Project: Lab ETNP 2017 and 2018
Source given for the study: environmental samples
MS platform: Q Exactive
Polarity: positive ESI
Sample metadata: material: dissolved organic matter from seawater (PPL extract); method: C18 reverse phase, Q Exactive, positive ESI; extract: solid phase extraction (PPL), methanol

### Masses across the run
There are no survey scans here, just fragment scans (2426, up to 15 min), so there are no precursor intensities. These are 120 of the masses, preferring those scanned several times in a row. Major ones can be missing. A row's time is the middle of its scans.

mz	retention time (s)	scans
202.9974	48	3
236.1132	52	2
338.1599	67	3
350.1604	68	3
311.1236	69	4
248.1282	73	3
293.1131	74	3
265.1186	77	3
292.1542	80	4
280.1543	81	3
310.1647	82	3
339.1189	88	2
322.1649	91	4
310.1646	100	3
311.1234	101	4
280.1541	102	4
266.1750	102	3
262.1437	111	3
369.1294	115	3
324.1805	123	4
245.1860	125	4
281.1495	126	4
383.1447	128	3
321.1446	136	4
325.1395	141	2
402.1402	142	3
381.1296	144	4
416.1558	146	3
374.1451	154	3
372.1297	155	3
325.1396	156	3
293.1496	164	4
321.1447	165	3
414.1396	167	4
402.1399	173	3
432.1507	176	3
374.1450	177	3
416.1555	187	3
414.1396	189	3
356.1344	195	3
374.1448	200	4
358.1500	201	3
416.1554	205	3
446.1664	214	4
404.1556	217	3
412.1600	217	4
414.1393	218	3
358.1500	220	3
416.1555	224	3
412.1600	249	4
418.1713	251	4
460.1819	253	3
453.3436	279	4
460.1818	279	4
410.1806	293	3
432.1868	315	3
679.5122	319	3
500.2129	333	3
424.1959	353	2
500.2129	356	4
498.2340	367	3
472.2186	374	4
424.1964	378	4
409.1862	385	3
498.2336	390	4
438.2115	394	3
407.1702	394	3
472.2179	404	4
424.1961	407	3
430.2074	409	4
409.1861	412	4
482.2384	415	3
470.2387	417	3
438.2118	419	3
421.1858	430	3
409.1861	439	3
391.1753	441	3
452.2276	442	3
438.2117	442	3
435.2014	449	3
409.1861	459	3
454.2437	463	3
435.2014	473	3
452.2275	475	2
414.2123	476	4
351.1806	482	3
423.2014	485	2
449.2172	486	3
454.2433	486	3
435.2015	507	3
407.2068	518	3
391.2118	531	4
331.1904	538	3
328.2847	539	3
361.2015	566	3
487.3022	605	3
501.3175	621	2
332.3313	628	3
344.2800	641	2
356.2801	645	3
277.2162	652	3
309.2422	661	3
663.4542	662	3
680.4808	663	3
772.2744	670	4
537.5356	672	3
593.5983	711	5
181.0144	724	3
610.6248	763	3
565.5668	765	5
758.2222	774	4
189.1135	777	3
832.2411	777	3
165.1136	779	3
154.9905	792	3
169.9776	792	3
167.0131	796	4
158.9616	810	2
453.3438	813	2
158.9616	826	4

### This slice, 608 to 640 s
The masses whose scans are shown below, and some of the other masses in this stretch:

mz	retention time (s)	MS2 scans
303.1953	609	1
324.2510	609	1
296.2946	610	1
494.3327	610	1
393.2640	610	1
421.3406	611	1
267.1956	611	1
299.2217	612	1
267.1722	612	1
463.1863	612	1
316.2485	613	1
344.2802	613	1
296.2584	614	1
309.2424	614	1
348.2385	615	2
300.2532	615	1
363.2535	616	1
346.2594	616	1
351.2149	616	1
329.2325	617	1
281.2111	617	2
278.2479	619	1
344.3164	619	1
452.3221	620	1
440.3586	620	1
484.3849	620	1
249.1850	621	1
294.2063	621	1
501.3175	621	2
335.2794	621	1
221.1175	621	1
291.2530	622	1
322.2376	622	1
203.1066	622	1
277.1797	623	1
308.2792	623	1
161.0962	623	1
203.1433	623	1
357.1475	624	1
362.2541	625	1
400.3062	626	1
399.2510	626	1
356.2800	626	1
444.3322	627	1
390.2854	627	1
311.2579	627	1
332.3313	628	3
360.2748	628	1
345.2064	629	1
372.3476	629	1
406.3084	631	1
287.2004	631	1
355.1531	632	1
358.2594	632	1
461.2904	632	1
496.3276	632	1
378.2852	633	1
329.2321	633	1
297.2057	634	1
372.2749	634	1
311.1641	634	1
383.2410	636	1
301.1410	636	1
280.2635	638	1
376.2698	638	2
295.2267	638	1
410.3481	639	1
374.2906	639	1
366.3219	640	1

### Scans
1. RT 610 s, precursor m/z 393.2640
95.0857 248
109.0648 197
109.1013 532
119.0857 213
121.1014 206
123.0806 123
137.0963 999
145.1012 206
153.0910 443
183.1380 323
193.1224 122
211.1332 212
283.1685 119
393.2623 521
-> Best ion formula, uncertain: C23H37O5+. Another ion of the same compound would help confirm this. Estimated probability 0.54.
Peak formulas, by exact mass:
  m/z 95.0857 C7H11+
  m/z 109.0648 C7H9O+
  m/z 109.1013 C8H13+
  m/z 119.0857 C9H11+
  m/z 121.1014 C9H13+
  m/z 123.0806 C8H11O+
  m/z 137.0963 C9H13O+
  m/z 145.1012 C11H13+
  m/z 153.0910 C9H13O2+
  m/z 183.1380 C11H19O2+
  m/z 193.1224 C12H17O2+
  m/z 211.1332 C12H19O3+
  m/z 393.2623 C23H37O5+ precursor

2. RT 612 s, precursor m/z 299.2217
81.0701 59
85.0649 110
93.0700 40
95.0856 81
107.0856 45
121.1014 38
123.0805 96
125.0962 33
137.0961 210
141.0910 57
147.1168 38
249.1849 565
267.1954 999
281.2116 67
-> Likely formula C17H30O4 ([M+H]+, ion C17H31O4+). Estimated probability 0.96.
Peak formulas, by exact mass:
  m/z 81.0701 C6H9+
  m/z 85.0649 C5H9O+
  m/z 95.0856 C7H11+
  m/z 107.0856 C8H11+
  m/z 123.0805 C8H11O+
  m/z 137.0961 C9H13O+
  m/z 141.0910 C8H13O2+
  m/z 249.1849 C16H25O2+
  m/z 267.1954 C16H27O3+
  m/z 281.2116 C17H29O3+

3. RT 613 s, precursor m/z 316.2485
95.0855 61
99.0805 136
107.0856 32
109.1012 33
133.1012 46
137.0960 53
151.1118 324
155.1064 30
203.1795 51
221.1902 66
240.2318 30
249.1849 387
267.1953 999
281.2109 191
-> Elutes with scan 2, and together they fit one molecule, C17H30O4, as [M+H]+ there and [M+NH4]+ here. That would make the ion C17H34NO4+.
Peak formulas, by exact mass:
  m/z 95.0855 C7H11+
  m/z 99.0805 C6H11O+
  m/z 133.1012 C10H13+
  m/z 137.0960 C9H13O+
  m/z 151.1118 C10H15O+
  m/z 203.1795 C15H23+
  m/z 221.1902 C15H25O+
  m/z 249.1849 C16H25O2+
  m/z 267.1953 C16H27O3+
  m/z 281.2109 C17H29O3+

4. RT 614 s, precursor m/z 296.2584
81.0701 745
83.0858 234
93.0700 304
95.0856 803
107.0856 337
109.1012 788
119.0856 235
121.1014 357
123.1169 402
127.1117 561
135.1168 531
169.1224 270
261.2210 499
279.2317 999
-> The ion is C18H34NO2+. Estimated probability 1.00. Class: Fatty Acyls.
Peak formulas, by exact mass:
  m/z 81.0701 C6H9+
  m/z 83.0858 C6H11+
  m/z 93.0700 C7H9+
  m/z 95.0856 C7H11+
  m/z 107.0856 C8H11+
  m/z 109.1012 C8H13+
  m/z 119.0856 C9H11+
  m/z 121.1014 C9H13+
  m/z 123.1169 C9H15+
  m/z 127.1117 C8H15O+
  m/z 135.1168 C10H15+
  m/z 169.1224 C10H17O2+
  m/z 261.2210 C18H29O+
  m/z 279.2317 C18H31O2+

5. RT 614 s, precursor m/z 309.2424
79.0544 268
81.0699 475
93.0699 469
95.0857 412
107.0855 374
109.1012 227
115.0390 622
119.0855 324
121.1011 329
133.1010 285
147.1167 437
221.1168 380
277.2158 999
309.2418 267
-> The ion is C19H33O3+. Estimated probability 1.00. Class: Fatty Acyls.
Peak formulas, by exact mass:
  m/z 79.0544 C6H7+
  m/z 81.0699 C6H9+
  m/z 93.0699 C7H9+
  m/z 95.0857 C7H11+
  m/z 107.0855 C8H11+
  m/z 109.1012 C8H13+
  m/z 115.0390 C5H7O3+
  m/z 119.0855 C9H11+
  m/z 121.1011 C9H13+
  m/z 133.1010 C10H13+
  m/z 147.1167 C11H15+
  m/z 277.2158 C18H29O2+
  m/z 309.2418 C19H33O3+ precursor

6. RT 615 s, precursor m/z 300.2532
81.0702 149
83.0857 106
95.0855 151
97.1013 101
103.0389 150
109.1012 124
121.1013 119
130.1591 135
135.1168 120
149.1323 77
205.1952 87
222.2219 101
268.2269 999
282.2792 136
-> Likely formula C17H33NO3 ([M+H]+, ion C17H34NO3+). Estimated probability 0.97.
Peak formulas, by exact mass:
  m/z 81.0702 C6H9+
  m/z 83.0857 C6H11+
  m/z 95.0855 C7H11+
  m/z 97.1013 C7H13+
  m/z 103.0389 C4H7O3+
  m/z 109.1012 C8H13+
  m/z 121.1013 C9H13+
  m/z 130.1591 C8H20N+
  m/z 135.1168 C10H15+
  m/z 149.1323 C11H17+
  m/z 205.1952 C15H25+
  m/z 222.2219 C15H28N+
  m/z 268.2269 C16H30NO2+

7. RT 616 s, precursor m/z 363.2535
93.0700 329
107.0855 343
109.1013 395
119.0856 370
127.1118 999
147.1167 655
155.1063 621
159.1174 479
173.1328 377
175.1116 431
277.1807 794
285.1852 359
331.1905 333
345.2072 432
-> The ion is C22H35O4+. Estimated probability 1.00.
Peak formulas, by exact mass:
  m/z 93.0700 C7H9+
  m/z 107.0855 C8H11+
  m/z 109.1013 C8H13+
  m/z 119.0856 C9H11+
  m/z 127.1118 C8H15O+
  m/z 147.1167 C11H15+
  m/z 155.1063 C9H15O2+
  m/z 159.1174 C12H15+
  m/z 173.1328 C13H17+
  m/z 175.1116 C12H15O+
  m/z 277.1807 C17H25O3+
  m/z 285.1852 C19H25O2+

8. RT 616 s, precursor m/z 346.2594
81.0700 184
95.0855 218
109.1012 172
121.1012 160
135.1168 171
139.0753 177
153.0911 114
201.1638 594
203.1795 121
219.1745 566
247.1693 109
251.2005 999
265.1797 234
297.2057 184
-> The ion is C18H36NO5+. Estimated probability 1.00.
Peak formulas, by exact mass:
  m/z 81.0700 C6H9+
  m/z 95.0855 C7H11+
  m/z 109.1012 C8H13+
  m/z 121.1012 C9H13+
  m/z 135.1168 C10H15+
  m/z 139.0753 C8H11O2+
  m/z 153.0911 C9H13O2+
  m/z 201.1638 C15H21+
  m/z 203.1795 C15H23+
  m/z 219.1745 C15H23O+
  m/z 247.1693 C16H23O2+
  m/z 251.2005 C16H27O2+
  m/z 265.1797 C16H25O3+
  m/z 297.2057 C17H29O4+

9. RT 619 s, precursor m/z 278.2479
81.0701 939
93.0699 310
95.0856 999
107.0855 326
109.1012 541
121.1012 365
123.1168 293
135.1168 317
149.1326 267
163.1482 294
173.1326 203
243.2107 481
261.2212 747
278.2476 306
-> The ion is C18H32NO+. Estimated probability 0.96.
Peak formulas, by exact mass:
  m/z 81.0701 C6H9+
  m/z 93.0699 C7H9+
  m/z 95.0856 C7H11+
  m/z 107.0855 C8H11+
  m/z 109.1012 C8H13+
  m/z 121.1012 C9H13+
  m/z 123.1168 C9H15+
  m/z 135.1168 C10H15+
  m/z 149.1326 C11H17+
  m/z 163.1482 C12H19+
  m/z 243.2107 C18H27+
  m/z 261.2212 C18H29O+
  m/z 278.2476 C18H32NO+ precursor

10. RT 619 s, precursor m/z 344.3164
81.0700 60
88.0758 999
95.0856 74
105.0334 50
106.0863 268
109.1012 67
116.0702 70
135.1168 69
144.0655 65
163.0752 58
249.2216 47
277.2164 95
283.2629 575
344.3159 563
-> Likely formula C20H41NO3 ([M+H]+, ion C20H42NO3+). Estimated probability 0.96. Class: Fatty Acyls.
Candidates for C20H41NO3 [M+H]+, with the chance of each:
  N,N-bis(2-hydroxyethyl)hexadecanamide, CCCCCCCCCCCCCCCC(=O)N(CCO)CCO (0.45)
  2-(2-hydroxyethylamino)ethyl hexadecanoate, CCCCCCCCCCCCCCCC(=O)OCCNCCO (in silico) (0.05)
  none of these (0.50)
Peak formulas, by exact mass:
  m/z 81.0700 C6H9+
  m/z 88.0758 C4H10NO+
  m/z 95.0856 C7H11+
  m/z 106.0863 C4H12NO2+
  m/z 109.1012 C8H13+
  m/z 116.0702 C5H10NO2+
  m/z 135.1168 C10H15+
  m/z 249.2216 C17H29O+
  m/z 283.2629 C18H35O2+
  m/z 344.3159 C20H42NO3+ precursor

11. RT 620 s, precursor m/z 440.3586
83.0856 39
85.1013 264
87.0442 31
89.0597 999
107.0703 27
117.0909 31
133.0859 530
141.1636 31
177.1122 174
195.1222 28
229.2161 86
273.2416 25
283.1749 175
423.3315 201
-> Likely formula C22H46O7 ([M+NH4]+, ion C22H50NO7+). Estimated probability 1.00. Class: Organooxygen compounds.
Candidates for C22H46O7 [M+NH4]+, with the chance of each:
  CCCCCCCCCCOCCOCCOCCOCCOCCOCCO (0.45)
  CC(C)CCCCCCCOCCOCCOCCOCCOCCOCCO (0.06)
  none of these (0.49)
Peak formulas, by exact mass:
  m/z 85.1013 C6H13+
  m/z 89.0597 C4H9O2+
  m/z 133.0859 C6H13O3+
  m/z 177.1122 C8H17O4+
  m/z 229.2161 C14H29O2+
  m/z 283.1749 C12H27O7+
  m/z 423.3315 C22H47O7+

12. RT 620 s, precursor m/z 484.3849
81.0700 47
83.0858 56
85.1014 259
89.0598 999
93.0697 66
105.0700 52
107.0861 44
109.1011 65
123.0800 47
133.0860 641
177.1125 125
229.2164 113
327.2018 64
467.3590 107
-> Likely formula C24H50O8 ([M+NH4]+, ion C24H54NO8+). Estimated probability 0.98. Class: Organooxygen compounds.
Candidates for C24H50O8 [M+NH4]+, with the chance of each:
  CCCCCCCCCCOCCOCCOCCOCCOCCOCCOCCO (0.50)
  none of these (0.50)
Peak formulas, by exact mass:
  m/z 81.0700 C6H9+
  m/z 83.0858 C6H11+
  m/z 85.1014 C6H13+
  m/z 89.0598 C4H9O2+
  m/z 93.0697 C7H9+
  m/z 105.0700 C8H9+
  m/z 107.0861 C8H11+
  m/z 109.1011 C8H13+
  m/z 123.0800 C8H11O+
  m/z 133.0860 C6H13O3+
  m/z 177.1125 C8H17O4+
  m/z 229.2164 C14H29O2+
  m/z 327.2018 C14H31O8+
  m/z 467.3590 C24H51O8+

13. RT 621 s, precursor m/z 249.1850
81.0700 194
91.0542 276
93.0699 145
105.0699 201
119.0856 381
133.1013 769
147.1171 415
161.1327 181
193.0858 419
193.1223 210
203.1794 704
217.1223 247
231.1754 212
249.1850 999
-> The ion is C16H25O2+. Estimated probability 1.00.
Peak formulas, by exact mass:
  m/z 81.0700 C6H9+
  m/z 91.0542 C7H7+
  m/z 93.0699 C7H9+
  m/z 105.0699 C8H9+
  m/z 119.0856 C9H11+
  m/z 133.1013 C10H13+
  m/z 147.1171 C11H15+
  m/z 161.1327 C12H17+
  m/z 193.1223 C12H17O2+
  m/z 203.1794 C15H23+
  m/z 249.1850 C16H25O2+ precursor

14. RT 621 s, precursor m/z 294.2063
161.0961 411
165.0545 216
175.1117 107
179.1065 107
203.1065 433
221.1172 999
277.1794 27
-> The ion is C17H28NO3+. Estimated probability 1.00. Class: Benzene and substituted derivatives.
Peak formulas, by exact mass:
  m/z 161.0961 C11H13O+
  m/z 165.0545 C9H9O3+
  m/z 175.1117 C12H15O+
  m/z 179.1065 C11H15O2+
  m/z 221.1172 C13H17O3+

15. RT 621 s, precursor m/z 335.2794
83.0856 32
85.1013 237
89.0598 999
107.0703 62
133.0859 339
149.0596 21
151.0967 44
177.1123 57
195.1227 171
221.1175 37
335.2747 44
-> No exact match. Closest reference: Tetraethyleneglycol monobutyl ether, CCCCOCCOCCOCCOCCO ([M+H]+ 251.1853), shifted by +84.0939 (+C6H12). Ion C18H39O5+, neutral C18H38O5. The formula is firmer than the structure.
Peak formulas, by exact mass:
  m/z 83.0856 C6H11+
  m/z 107.0703 C4H11O3+
  m/z 151.0967 C6H15O4+
  m/z 195.1227 C8H19O5+

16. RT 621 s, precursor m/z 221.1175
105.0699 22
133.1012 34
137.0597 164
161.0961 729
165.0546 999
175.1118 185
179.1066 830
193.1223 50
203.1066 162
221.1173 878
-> The ion is C13H17O3+. Estimated probability 1.00.
Peak formulas, by exact mass:
  m/z 137.0597 C8H9O2+
  m/z 161.0961 C11H13O+
  m/z 165.0546 C9H9O3+
  m/z 175.1118 C12H15O+
  m/z 179.1066 C11H15O2+
  m/z 193.1223 C12H17O2+
  m/z 203.1066 C13H15O2+
  m/z 221.1173 C13H17O3+ precursor

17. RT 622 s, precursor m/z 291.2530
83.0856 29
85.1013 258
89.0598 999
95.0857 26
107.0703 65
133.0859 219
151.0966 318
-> Likely formula C16H34O4 ([M+H]+, ion C16H35O4+). Estimated probability 0.99. Class: Organooxygen compounds.
Peak formulas, by exact mass:
  m/z 85.1013 C6H13+
  m/z 107.0703 C4H11O3+
  m/z 151.0966 C6H15O4+

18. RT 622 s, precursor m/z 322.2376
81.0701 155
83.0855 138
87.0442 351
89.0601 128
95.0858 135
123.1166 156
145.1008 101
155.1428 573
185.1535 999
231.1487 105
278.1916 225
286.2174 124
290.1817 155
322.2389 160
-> Best ion formula, uncertain: C19H32NO3+. Estimated probability 0.84.
Peak formulas, by exact mass:
  m/z 81.0701 C6H9+
  m/z 83.0855 C6H11+
  m/z 87.0442 C4H7O2+
  m/z 95.0858 C7H11+
  m/z 123.1166 C9H15+
  m/z 145.1008 C11H13+
  m/z 155.1428 C10H19O+
  m/z 185.1535 C11H21O2+
  m/z 286.2174 C19H28NO+
  m/z 322.2389 C19H32NO3+ precursor

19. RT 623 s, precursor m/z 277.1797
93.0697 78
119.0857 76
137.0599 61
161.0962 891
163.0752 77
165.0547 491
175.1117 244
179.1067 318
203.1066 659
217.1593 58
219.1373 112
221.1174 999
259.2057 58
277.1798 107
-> The ion is C17H25O3+. Estimated probability 1.00.
Peak formulas, by exact mass:
  m/z 93.0697 C7H9+
  m/z 119.0857 C9H11+
  m/z 137.0599 C8H9O2+
  m/z 161.0962 C11H13O+
  m/z 163.0752 C10H11O2+
  m/z 165.0547 C9H9O3+
  m/z 175.1117 C12H15O+
  m/z 179.1067 C11H15O2+
  m/z 203.1066 C13H15O2+
  m/z 217.1593 C15H21O+
  m/z 219.1373 C14H19O2+
  m/z 221.1174 C13H17O3+
  m/z 277.1798 C17H25O3+ precursor

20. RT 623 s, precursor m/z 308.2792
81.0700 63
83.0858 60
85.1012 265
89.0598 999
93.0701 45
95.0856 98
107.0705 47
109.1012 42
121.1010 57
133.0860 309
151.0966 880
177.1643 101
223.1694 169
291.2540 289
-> Elutes with scan 17, and together they fit one molecule, C16H34O4, as [M+H]+ there and [M+NH4]+ here. Tentatively 2-[2-(2-decoxyethoxy)ethoxy]ethanol, CCCCCCCCCCOCCOCCOCCO or a related isomer (C16H34O4, [M+NH4]+). Estimated probability 0.55. Class: Organooxygen compounds.
Peak formulas, by exact mass:
  m/z 81.0700 C6H9+
  m/z 83.0858 C6H11+
  m/z 85.1012 C6H13+
  m/z 93.0701 C7H9+
  m/z 95.0856 C7H11+
  m/z 107.0705 C4H11O3+
  m/z 109.1012 C8H13+
  m/z 121.1010 C9H13+
  m/z 151.0966 C6H15O4+
  m/z 177.1643 C13H21+
  m/z 291.2540 C16H35O4+

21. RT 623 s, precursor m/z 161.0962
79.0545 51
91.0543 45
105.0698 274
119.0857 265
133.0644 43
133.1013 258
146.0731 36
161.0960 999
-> The ion is C11H13O+. Estimated probability 1.00.
Peak formulas, by exact mass:
  m/z 79.0545 C6H7+
  m/z 91.0543 C7H7+
  m/z 105.0698 C8H9+
  m/z 119.0857 C9H11+
  m/z 133.0644 C9H9O+
  m/z 133.1013 C10H13+
  m/z 146.0731 C10H10O+•
  m/z 161.0960 C11H13O+ precursor

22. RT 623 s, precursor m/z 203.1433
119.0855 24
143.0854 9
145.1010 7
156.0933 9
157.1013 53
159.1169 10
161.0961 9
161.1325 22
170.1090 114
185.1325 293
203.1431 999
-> The ion is C14H19O+. Estimated probability 1.00.
Peak formulas, by exact mass:
  m/z 119.0855 C9H11+
  m/z 157.1013 C12H13+
  m/z 161.1325 C12H17+
  m/z 170.1090 C13H14+•
  m/z 185.1325 C14H17+
  m/z 203.1431 C14H19O+ precursor

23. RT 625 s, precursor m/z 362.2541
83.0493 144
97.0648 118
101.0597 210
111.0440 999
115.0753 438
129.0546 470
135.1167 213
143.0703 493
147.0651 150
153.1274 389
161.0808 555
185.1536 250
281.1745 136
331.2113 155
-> The ion is C18H36NO6+. Estimated probability 1.00. Class: Fatty Acyls.
Peak formulas, by exact mass:
  m/z 83.0493 C5H7O+
  m/z 97.0648 C6H9O+
  m/z 101.0597 C5H9O2+
  m/z 111.0440 C6H7O2+
  m/z 115.0753 C6H11O2+
  m/z 129.0546 C6H9O3+
  m/z 135.1167 C10H15+
  m/z 143.0703 C7H11O3+
  m/z 147.0651 C6H11O4+
  m/z 153.1274 C10H17O+
  m/z 161.0808 C7H13O4+
  m/z 185.1536 C11H21O2+
  m/z 281.1745 C16H25O4+
  m/z 331.2113 C17H31O6+

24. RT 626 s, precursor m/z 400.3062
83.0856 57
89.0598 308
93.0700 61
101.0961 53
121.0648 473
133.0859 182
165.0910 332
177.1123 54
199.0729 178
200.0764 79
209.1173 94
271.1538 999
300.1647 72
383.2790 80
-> The ion is C22H42NO5+. Estimated probability 1.00.
Peak formulas, by exact mass:
  m/z 83.0856 C6H11+
  m/z 93.0700 C7H9+
  m/z 101.0961 C6H13O+
  m/z 121.0648 C8H9O+
  m/z 165.0910 C10H13O2+
  m/z 209.1173 C12H17O3+
  m/z 271.1538 C14H23O5+
  m/z 383.2790 C22H39O5+

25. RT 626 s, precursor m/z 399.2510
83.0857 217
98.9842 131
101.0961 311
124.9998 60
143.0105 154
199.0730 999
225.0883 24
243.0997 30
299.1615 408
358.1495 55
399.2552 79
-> Level 2: Tri(butoxyethyl)phosphate | C18H39O7P | [M+H]+ | CCCCOCCOP(=O)(OCCOCCCC)OCCOCCCC. (Organic phosphoric acids and derivatives).
Peak formulas, by exact mass:
  m/z 83.0857 C6H11+
  m/z 98.9842 H4O4P+
  m/z 101.0961 C6H13O+
  m/z 124.9998 C2H6O4P+
  m/z 143.0105 C2H8O5P+
  m/z 199.0730 C6H16O5P+
  m/z 225.0883 C8H18O5P+
  m/z 243.0997 C8H20O6P+
  m/z 299.1615 C12H28O6P+
  m/z 399.2552 C18H40O7P+ precursor

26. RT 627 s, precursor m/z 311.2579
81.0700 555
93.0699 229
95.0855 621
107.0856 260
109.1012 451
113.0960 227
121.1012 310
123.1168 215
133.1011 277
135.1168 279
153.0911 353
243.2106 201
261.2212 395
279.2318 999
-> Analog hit: FA 18:2;O | [M+H]+ | delta +14.0157 | +CH2. So [M+H]+ of C19H34O3. The scaffold is a hypothesis.
Peak formulas, by exact mass:
  m/z 81.0700 C6H9+
  m/z 93.0699 C7H9+
  m/z 95.0855 C7H11+
  m/z 107.0856 C8H11+
  m/z 109.1012 C8H13+
  m/z 113.0960 C7H13O+
  m/z 121.1012 C9H13+
  m/z 123.1168 C9H15+
  m/z 133.1011 C10H13+
  m/z 135.1168 C10H15+
  m/z 243.2106 C18H27+
  m/z 261.2212 C18H29O+
  m/z 279.2318 C18H31O2+

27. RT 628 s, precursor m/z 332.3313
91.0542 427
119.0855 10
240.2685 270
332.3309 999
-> Benzyl-dimethyl-tetradecylammonium, CCCCCCCCCCCCCC[N+](C)(C)Cc1ccccc1 or a close isomer (C23H42N, [M]+). Estimated probability 0.96. Class: Benzene and substituted derivatives.
Peak formulas, by exact mass:
  m/z 91.0542 C7H7+
  m/z 240.2685 C16H34N+
  m/z 332.3309 C23H42N+ precursor

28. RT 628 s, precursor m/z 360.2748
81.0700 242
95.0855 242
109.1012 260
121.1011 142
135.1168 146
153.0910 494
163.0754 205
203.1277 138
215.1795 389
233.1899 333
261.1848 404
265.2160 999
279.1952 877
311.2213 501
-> The ion is C19H38NO5+. Estimated probability 1.00.
Peak formulas, by exact mass:
  m/z 81.0700 C6H9+
  m/z 95.0855 C7H11+
  m/z 109.1012 C8H13+
  m/z 121.1011 C9H13+
  m/z 135.1168 C10H15+
  m/z 153.0910 C9H13O2+
  m/z 163.0754 C10H11O2+
  m/z 203.1277 C10H19O4+
  m/z 215.1795 C16H23+
  m/z 233.1899 C16H25O+
  m/z 261.1848 C17H25O2+
  m/z 265.2160 C17H29O2+
  m/z 279.1952 C17H27O3+
  m/z 311.2213 C18H31O4+

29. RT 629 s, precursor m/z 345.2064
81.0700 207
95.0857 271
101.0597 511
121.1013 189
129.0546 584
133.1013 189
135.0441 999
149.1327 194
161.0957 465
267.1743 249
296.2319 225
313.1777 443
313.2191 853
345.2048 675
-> The ion is C21H29O4+. Estimated probability 1.00.
Peak formulas, by exact mass:
  m/z 81.0700 C6H9+
  m/z 95.0857 C7H11+
  m/z 101.0597 C5H9O2+
  m/z 121.1013 C9H13+
  m/z 129.0546 C6H9O3+
  m/z 133.1013 C10H13+
  m/z 135.0441 C8H7O2+
  m/z 149.1327 C11H17+
  m/z 161.0957 C11H13O+
  m/z 267.1743 C19H23O+
  m/z 345.2048 C21H29O4+ precursor

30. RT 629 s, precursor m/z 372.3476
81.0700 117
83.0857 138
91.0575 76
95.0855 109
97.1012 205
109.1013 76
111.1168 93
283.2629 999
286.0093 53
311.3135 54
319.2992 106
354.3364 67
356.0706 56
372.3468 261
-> The ion is C22H46NO3+. Estimated probability 0.94.
Peak formulas, by exact mass:
  m/z 81.0700 C6H9+
  m/z 83.0857 C6H11+
  m/z 95.0855 C7H11+
  m/z 97.1012 C7H13+
  m/z 109.1013 C8H13+
  m/z 111.1168 C8H15+
  m/z 283.2629 C18H35O2+
  m/z 319.2992 C22H39O+
  m/z 354.3364 C22H44NO2+
  m/z 372.3468 C22H46NO3+ precursor

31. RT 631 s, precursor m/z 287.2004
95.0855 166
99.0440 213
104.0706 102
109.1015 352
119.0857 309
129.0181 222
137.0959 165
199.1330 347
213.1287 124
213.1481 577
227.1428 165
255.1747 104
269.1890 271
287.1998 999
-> Best ion formula, uncertain: C19H27O2+. Estimated probability 0.86.
Candidates for C19H26O2 [M+H]+, with the chance of each:
  CC1=CCCC2(C)C=CC3=C(CC(C)C(C)(CC1)C3=O)O2 (0.20)
  CC(C)C1=CC(=O)C2(C)CCC(C)C3(C=CC(=O)CC3)C12 (0.07)
  CC12CCC3C(C(=O)C=C4CCCCC43C)C1CCC2=O (0.04)
  none of these (0.69)
Peak formulas, by exact mass:
  m/z 95.0855 C7H11+
  m/z 99.0440 C5H7O2+
  m/z 109.1015 C8H13+
  m/z 119.0857 C9H11+
  m/z 137.0959 C9H13O+
  m/z 227.1428 C16H19O+
  m/z 255.1747 C18H23O+
  m/z 269.1890 C19H25O+
  m/z 287.1998 C19H27O2+ precursor

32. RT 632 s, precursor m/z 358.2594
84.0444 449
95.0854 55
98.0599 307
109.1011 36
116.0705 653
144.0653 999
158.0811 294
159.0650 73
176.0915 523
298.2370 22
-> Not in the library, but it fragments like aminoadipic-acid-C12:0 (CCCCCCCCCCCC(=O)NC(CCCC(=O)O)C(=O)O) offset by +14.0157 = +CH2. So [M+H]+ of C19H35NO5. Most simply one more CH2 (methylated form or homolog), position undetermined.
Peak formulas, by exact mass:
  m/z 84.0444 C4H6NO+
  m/z 95.0854 C7H11+
  m/z 98.0599 C5H8NO+
  m/z 109.1011 C8H13+
  m/z 116.0705 C5H10NO2+
  m/z 144.0653 C6H10NO3+
  m/z 158.0811 C7H12NO3+
  m/z 159.0650 C7H11O4+
  m/z 176.0915 C7H14NO4+
  m/z 298.2370 C17H32NO3+

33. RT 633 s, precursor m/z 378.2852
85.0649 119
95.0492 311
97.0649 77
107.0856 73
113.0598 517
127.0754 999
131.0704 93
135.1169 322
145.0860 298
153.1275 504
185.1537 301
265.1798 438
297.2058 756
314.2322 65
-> Likely formula C19H36O6 ([M+NH4]+, ion C19H40NO6+). Estimated probability 0.95.
Peak formulas, by exact mass:
  m/z 85.0649 C5H9O+
  m/z 95.0492 C6H7O+
  m/z 97.0649 C6H9O+
  m/z 107.0856 C8H11+
  m/z 113.0598 C6H9O2+
  m/z 127.0754 C7H11O2+
  m/z 131.0704 C6H11O3+
  m/z 135.1169 C10H15+
  m/z 145.0860 C7H13O3+
  m/z 153.1275 C10H17O+
  m/z 185.1537 C11H21O2+
  m/z 265.1798 C16H25O3+
  m/z 297.2058 C17H29O4+
  m/z 314.2322 C17H32NO4+

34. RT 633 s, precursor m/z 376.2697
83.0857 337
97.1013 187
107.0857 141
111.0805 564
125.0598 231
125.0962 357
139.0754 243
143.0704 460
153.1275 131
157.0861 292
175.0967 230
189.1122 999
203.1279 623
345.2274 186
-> The ion is C19H38NO6+. Estimated probability 0.99. Class: Fatty Acyls.
Peak formulas, by exact mass:
  m/z 83.0857 C6H11+
  m/z 97.1013 C7H13+
  m/z 107.0857 C8H11+
  m/z 111.0805 C7H11O+
  m/z 125.0598 C7H9O2+
  m/z 125.0962 C8H13O+
  m/z 139.0754 C8H11O2+
  m/z 143.0704 C7H11O3+
  m/z 153.1275 C10H17O+
  m/z 157.0861 C8H13O3+
  m/z 175.0967 C8H15O4+
  m/z 189.1122 C9H17O4+
  m/z 203.1279 C10H19O4+
  m/z 345.2274 C18H33O6+

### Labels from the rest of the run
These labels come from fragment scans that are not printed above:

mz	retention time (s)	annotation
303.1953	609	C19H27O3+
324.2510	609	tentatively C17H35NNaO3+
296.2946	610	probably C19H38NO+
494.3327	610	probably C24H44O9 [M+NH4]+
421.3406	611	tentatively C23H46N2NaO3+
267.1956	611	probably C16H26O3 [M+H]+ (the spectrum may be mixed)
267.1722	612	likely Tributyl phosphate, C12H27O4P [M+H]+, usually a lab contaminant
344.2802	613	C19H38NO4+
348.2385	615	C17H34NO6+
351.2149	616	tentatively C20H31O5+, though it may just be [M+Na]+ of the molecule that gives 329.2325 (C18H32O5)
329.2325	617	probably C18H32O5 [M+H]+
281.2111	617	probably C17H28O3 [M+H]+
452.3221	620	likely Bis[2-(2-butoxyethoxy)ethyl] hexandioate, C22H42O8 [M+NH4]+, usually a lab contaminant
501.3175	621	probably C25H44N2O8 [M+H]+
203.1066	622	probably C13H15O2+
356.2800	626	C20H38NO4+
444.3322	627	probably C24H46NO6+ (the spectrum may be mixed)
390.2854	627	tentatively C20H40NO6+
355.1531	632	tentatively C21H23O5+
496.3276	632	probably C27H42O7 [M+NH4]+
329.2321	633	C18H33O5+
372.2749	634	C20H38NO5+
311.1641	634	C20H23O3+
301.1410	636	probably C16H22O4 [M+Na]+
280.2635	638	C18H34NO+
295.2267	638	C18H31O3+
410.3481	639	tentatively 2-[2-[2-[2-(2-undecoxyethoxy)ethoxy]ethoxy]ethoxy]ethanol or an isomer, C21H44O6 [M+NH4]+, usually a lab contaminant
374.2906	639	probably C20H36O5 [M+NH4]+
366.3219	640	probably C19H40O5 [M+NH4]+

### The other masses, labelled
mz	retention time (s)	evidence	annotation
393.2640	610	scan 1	tentatively C23H37O5+
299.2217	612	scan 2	probably C17H30O4 [M+H]+
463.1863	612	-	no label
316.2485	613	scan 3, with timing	probably [M+NH4]+ of the molecule that gives 299.2217 (C17H30O4)
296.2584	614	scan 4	C18H34NO2+
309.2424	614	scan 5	C19H33O3+
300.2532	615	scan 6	probably C17H33NO3 [M+H]+
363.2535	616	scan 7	C22H35O4+
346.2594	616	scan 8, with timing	probably [M+NH4]+ of the molecule that gives 329.2325 (C18H32O5)
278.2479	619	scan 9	C18H32NO+
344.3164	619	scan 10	probably C20H41NO3 [M+H]+
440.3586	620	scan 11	probably C22H46O7 [M+NH4]+
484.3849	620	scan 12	probably C24H50O8 [M+NH4]+
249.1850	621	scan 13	C16H25O2+
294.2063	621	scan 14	C17H28NO3+
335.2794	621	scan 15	probably C18H38O5 [M+H]+
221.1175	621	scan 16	C13H17O3+
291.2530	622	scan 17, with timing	probably [M+H]+ of the molecule that gives 308.2792 (tentatively 2-[2-(2-decoxyethoxy)ethoxy]ethanol or an isomer), usually a lab contaminant
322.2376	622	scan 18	tentatively C19H32NO3+
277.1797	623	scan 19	C17H25O3+
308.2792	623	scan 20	tentatively 2-[2-(2-decoxyethoxy)ethoxy]ethanol or an isomer, C16H34O4 [M+NH4]+, usually a lab contaminant
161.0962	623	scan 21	C11H13O+
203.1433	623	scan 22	C14H19O+
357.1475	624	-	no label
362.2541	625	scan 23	C18H36NO6+
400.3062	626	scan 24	C22H42NO5+
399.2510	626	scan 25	putatively Tri(butoxyethyl)phosphate, C18H39O7P [M+H]+, usually a lab contaminant
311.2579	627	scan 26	probably C19H34O3 [M+H]+
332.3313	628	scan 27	Benzyl-dimethyl-tetradecylammonium or an isomer, C23H42N [M]+, usually a lab contaminant
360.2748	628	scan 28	C19H38NO5+
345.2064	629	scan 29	C21H29O4+
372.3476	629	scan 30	C22H46NO3+
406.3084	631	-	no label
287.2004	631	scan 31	tentatively C19H27O2+
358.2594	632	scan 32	probably C19H35NO5 [M+H]+
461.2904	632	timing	probably [M+H-H2O]+ of the molecule that gives 496.3276 (C27H42O7)
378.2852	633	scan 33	probably C19H36O6 [M+NH4]+
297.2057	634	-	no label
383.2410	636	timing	probably [M+Na]+ of the molecule that gives 378.2852 (C19H36O6)
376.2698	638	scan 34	C19H38NO6+

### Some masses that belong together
- At 612 s, 2 masses probably come from one molecule, C17H30O4: 299.2217 [M+H]+ and 316.2485 [M+NH4]+.
- At 617 s, 2 masses probably come from one molecule, C18H32O5: 329.2325 [M+H]+ and 346.2594 [M+NH4]+.
- At 623 s, 2 masses probably come from one molecule, tentatively 2-[2-(2-decoxyethoxy)ethoxy]ethanol or an isomer (C16H34O4), usually a lab contaminant: 308.2792 [M+NH4]+ and 291.2530 [M+H]+.
- At 632 s, 2 masses probably come from one molecule, C27H42O7: 496.3276 [M+NH4]+ and 461.2904 [M+H-H2O]+.
- At 633 s, 2 masses probably come from one molecule, C19H36O6: 378.2852 [M+NH4]+ and 383.2410 [M+Na]+.